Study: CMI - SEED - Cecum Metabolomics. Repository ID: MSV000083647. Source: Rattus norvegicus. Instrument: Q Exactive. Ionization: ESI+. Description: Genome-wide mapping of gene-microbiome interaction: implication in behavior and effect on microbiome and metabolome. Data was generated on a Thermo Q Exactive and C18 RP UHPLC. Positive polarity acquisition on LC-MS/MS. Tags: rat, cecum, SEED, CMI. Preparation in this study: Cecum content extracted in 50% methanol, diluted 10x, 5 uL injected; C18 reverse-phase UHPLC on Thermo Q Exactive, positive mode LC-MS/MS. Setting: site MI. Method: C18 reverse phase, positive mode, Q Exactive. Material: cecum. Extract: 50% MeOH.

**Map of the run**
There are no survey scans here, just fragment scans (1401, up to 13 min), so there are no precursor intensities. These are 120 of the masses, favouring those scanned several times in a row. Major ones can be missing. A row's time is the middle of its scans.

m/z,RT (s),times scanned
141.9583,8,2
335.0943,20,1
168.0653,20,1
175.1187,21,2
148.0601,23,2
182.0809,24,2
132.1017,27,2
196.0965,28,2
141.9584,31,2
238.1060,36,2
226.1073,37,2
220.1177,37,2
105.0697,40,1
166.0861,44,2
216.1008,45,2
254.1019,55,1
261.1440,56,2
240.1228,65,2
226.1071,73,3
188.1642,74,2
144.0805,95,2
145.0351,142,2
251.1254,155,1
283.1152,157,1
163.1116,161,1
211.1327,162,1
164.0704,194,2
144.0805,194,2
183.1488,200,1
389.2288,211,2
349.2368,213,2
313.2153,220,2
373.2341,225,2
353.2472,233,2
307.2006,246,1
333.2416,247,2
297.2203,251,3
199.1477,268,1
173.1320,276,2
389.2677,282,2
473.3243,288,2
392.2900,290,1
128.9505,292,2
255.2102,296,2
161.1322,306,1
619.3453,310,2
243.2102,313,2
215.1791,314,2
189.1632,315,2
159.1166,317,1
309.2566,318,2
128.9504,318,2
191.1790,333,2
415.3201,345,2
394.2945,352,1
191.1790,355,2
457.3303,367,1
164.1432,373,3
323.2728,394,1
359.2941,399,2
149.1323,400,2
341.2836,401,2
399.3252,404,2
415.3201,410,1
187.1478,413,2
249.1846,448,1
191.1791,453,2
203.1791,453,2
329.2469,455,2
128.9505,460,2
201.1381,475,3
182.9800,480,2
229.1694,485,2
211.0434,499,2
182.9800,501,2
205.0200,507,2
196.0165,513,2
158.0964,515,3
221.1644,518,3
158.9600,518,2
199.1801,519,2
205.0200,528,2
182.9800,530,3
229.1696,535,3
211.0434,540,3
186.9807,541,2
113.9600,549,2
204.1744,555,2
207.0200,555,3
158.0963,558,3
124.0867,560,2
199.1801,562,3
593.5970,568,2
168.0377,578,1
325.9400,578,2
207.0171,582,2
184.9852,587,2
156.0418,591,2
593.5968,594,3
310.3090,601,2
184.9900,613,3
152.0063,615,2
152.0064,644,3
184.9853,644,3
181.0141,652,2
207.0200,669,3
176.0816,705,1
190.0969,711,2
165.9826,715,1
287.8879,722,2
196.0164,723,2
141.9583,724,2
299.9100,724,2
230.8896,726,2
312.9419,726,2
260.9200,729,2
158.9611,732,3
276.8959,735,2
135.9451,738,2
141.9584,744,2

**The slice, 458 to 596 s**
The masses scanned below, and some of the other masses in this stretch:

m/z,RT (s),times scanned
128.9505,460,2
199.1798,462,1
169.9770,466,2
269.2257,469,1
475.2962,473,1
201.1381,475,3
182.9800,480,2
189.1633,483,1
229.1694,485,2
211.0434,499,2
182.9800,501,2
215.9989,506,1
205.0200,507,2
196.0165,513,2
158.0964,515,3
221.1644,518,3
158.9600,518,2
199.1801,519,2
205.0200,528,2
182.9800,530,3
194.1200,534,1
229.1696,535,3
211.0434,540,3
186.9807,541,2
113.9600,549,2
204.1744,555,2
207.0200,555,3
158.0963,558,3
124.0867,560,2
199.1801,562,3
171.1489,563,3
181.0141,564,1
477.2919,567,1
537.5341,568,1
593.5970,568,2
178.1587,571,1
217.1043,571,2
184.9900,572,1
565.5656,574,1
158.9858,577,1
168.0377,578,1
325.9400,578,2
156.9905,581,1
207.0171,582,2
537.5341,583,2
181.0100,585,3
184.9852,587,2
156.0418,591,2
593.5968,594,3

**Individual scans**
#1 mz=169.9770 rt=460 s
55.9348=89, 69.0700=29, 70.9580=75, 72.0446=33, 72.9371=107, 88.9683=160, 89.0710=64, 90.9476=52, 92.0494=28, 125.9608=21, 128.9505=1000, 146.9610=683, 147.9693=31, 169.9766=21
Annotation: Likely inorganic or metal-containing ion.

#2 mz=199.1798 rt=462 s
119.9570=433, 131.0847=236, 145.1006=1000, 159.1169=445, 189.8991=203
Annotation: Ion formula C11H23N2O+; adduct and structure open. A better scan would help confirm this. Some main peaks are unassigned, so the spectrum may be mixed.

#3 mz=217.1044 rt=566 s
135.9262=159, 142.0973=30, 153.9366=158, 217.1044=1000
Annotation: Likely inorganic or metal-containing ion. A better scan would help confirm this.

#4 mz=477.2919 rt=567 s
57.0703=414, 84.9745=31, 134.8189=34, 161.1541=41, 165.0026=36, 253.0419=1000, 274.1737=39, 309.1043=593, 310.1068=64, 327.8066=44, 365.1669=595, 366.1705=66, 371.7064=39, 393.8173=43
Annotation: Tentative composition C28H43FO3P+.
Annotated peaks: 57.0703: C4H9+; 309.1043: C16H19FO3P+; 365.1669: C20H27FO3P+
Possible structures for C28H42FO3P [M+H]+ (probability): CC(C)(C)c1ccc(OP(=O)(F)Oc2ccc(C(C)(C)C)cc2C(C)(C)C)c(C(C)(C)C)c1 (49%); other (51%)

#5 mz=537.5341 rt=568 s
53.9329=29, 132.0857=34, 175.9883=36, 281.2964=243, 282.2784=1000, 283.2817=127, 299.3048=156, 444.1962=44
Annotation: Ion formula C34H69N2O2+; adduct and structure open. A better scan would help confirm this.
Annotated peaks: 282.2784: C18H36NO+; 299.3048: C18H39N2O+
Possible structures for C34H68N2O2 [M+H]+ (probability): N-[2-(hexadecanoylamino)ethyl]hexadecanamide, CCCCCCCCCCCCCCCC(=O)NCCNC(=O)CCCCCCCCCCCCCCC (42%); 2-hexyl-N-[2-(2-hexyldecanoylamino)ethyl]decanamide, CCCCCCCCC(CCCCCC)C(=O)NCCNC(=O)C(CCCCCC)CCCCCCCC (16%); 2-pentyl-N-[2-(2-pentylundecanoylamino)ethyl]undecanamide, CCCCCCCCCC(CCCCC)C(=O)NCCNC(=O)C(CCCCC)CCCCCCCCC (4%); other (38%)

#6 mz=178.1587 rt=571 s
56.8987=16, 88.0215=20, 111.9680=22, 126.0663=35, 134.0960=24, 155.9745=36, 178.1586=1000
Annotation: C12H20N+; most likely C12H19N as [M+H]+. No structure assigned.

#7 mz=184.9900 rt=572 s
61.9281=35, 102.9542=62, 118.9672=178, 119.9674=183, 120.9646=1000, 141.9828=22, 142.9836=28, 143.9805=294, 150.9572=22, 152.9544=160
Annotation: Likely inorganic or metal-containing ion.

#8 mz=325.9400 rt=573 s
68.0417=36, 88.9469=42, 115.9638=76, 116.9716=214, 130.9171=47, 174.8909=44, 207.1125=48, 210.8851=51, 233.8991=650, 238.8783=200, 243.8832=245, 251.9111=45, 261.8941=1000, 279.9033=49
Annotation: Likely inorganic or metal-containing ion.

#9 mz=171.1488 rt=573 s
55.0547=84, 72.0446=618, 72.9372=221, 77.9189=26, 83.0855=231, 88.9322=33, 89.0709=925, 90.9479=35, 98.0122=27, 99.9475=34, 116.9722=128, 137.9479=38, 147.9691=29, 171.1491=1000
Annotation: Tentatively 3-Cyclohexyl-1,1-dimethylurea, CN(C)C(=O)NC1CCCCC1 (C9H18N2O, [M+H]+).
Annotated peaks: 55.0547: C4H7+; 72.0446: C3H6NO+; 83.0855: C6H11+; 89.0709: C3H9N2O+; 171.1491: C9H19N2O+ precursor
Possible structures for C9H18N2O [M+H]+ (probability): 3-Cyclohexyl-1,1-dimethylurea, CN(C)C(=O)NC1CCCCC1 (58%); other (42%)

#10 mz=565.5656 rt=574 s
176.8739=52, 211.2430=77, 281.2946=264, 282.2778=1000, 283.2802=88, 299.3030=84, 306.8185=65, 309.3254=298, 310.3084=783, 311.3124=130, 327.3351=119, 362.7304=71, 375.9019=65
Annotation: [M+H]+ of C36H72N2O2; probably N-[2-(hexadecanoylamino)ethyl]octadecanamide, CCCCCCCCCCCCCCCCCC(=O)NCCNC(=O)CCCCCCCCCCCCCCC or a near isomer.
Annotated peaks: 281.2946: C18H37N2+; 282.2778: C18H36NO+; 309.3254: C20H41N2+; 327.3351: C20H43N2O+

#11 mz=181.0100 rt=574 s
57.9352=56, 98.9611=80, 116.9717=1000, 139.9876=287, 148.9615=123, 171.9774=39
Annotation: Likely inorganic or metal-containing ion.

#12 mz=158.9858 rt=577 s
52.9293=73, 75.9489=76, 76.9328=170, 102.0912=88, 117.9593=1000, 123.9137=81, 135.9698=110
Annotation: Likely inorganic or metal-containing ion.

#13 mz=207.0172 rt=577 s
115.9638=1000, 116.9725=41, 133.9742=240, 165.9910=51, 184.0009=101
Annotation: Likely inorganic or metal-containing ion.

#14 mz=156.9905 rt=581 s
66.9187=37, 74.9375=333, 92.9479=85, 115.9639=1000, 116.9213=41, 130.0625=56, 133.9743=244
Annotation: Likely inorganic or metal-containing ion.

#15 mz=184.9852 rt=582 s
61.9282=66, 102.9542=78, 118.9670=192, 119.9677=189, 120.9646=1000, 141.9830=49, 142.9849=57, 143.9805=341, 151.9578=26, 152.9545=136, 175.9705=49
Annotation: Likely inorganic or metal-containing ion.

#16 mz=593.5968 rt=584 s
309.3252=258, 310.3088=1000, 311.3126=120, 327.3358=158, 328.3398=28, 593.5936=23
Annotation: [M+H]+ of C38H76N2O2; probably CCCCCCCCCCCCCCCCCC(=O)NCCNC(=O)CCCCCCCCCCCCCCCCC or a near isomer. Class: Fatty Acyls.
Annotated peaks: 309.3252: C20H41N2+; 310.3088: C20H40NO+; 327.3358: C20H43N2O+; 593.5936: C38H77N2O2+ precursor

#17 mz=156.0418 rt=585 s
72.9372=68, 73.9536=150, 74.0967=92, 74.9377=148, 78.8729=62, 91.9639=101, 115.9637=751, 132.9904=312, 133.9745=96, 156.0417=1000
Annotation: Likely inorganic or metal-containing ion.

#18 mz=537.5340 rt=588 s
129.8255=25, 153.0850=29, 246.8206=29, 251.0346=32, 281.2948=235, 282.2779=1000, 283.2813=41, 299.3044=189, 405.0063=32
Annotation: Tentatively N-[2-(hexadecanoylamino)ethyl]hexadecanamide, CCCCCCCCCCCCCCCC(=O)NCCNC(=O)CCCCCCCCCCCCCCC or a related isomer (C34H68N2O2, [M+H]+). Class: Fatty Acyls.
Annotated peaks: 281.2948: C18H37N2+; 282.2779: C18H36NO+; 299.3044: C18H39N2O+

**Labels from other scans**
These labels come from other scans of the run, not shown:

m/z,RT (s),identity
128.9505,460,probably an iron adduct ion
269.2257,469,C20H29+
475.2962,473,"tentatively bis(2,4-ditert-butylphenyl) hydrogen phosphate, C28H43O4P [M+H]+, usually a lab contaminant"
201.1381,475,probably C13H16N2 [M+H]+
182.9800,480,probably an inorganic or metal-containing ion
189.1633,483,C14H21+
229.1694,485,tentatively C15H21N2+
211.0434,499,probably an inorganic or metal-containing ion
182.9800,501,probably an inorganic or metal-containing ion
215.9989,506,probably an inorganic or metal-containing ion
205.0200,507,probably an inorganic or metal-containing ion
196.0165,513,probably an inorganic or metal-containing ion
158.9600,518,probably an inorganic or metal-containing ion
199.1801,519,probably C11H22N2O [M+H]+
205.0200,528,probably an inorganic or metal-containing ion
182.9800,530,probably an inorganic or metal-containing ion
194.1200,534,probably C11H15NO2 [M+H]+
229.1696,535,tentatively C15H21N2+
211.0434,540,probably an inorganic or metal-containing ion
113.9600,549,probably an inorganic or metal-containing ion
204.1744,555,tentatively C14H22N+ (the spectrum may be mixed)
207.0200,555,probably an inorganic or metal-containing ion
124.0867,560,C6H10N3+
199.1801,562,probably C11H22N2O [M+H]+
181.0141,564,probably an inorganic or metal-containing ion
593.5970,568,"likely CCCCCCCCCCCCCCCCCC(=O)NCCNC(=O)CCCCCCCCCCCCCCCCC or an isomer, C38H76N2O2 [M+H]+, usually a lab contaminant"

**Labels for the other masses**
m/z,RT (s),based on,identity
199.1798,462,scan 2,probably C11H23N2O+ (the spectrum may be mixed)
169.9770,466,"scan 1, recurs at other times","probably an inorganic or metal-containing ion (perhaps background, or a peak's tail)"
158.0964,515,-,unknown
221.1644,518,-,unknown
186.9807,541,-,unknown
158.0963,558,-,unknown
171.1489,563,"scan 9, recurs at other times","tentatively 3-Cyclohexyl-1,1-dimethylurea, C9H18N2O [M+H]+ (perhaps background, or a peak's tail)"
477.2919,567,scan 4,tentatively C28H43FO3P+
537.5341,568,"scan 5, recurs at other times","probably C34H69N2O2+ (perhaps background, or a peak's tail)"
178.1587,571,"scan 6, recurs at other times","probably C12H19N [M+H]+ (perhaps background, or a peak's tail)"
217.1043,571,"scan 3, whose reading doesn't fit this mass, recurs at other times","unknown (perhaps background, or a peak's tail)"
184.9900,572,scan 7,probably an inorganic or metal-containing ion
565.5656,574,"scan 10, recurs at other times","likely N-[2-(hexadecanoylamino)ethyl]octadecanamide or an isomer, C36H72N2O2 [M+H]+, usually a lab contaminant (perhaps background, or a peak's tail)"
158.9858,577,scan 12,probably an inorganic or metal-containing ion
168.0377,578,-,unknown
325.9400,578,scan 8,probably an inorganic or metal-containing ion
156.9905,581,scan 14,probably an inorganic or metal-containing ion
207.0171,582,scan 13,probably an inorganic or metal-containing ion
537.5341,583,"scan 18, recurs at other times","tentatively N-[2-(hexadecanoylamino)ethyl]hexadecanamide or an isomer, C34H68N2O2 [M+H]+, usually a lab contaminant (perhaps background, or a peak's tail)"
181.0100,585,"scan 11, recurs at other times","probably an inorganic or metal-containing ion (perhaps background, or a peak's tail)"
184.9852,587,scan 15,probably an inorganic or metal-containing ion
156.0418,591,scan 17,probably an inorganic or metal-containing ion
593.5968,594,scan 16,"likely CCCCCCCCCCCCCCCCCC(=O)NCCNC(=O)CCCCCCCCCCCCCCCCC or an isomer, C38H76N2O2 [M+H]+, usually a lab contaminant"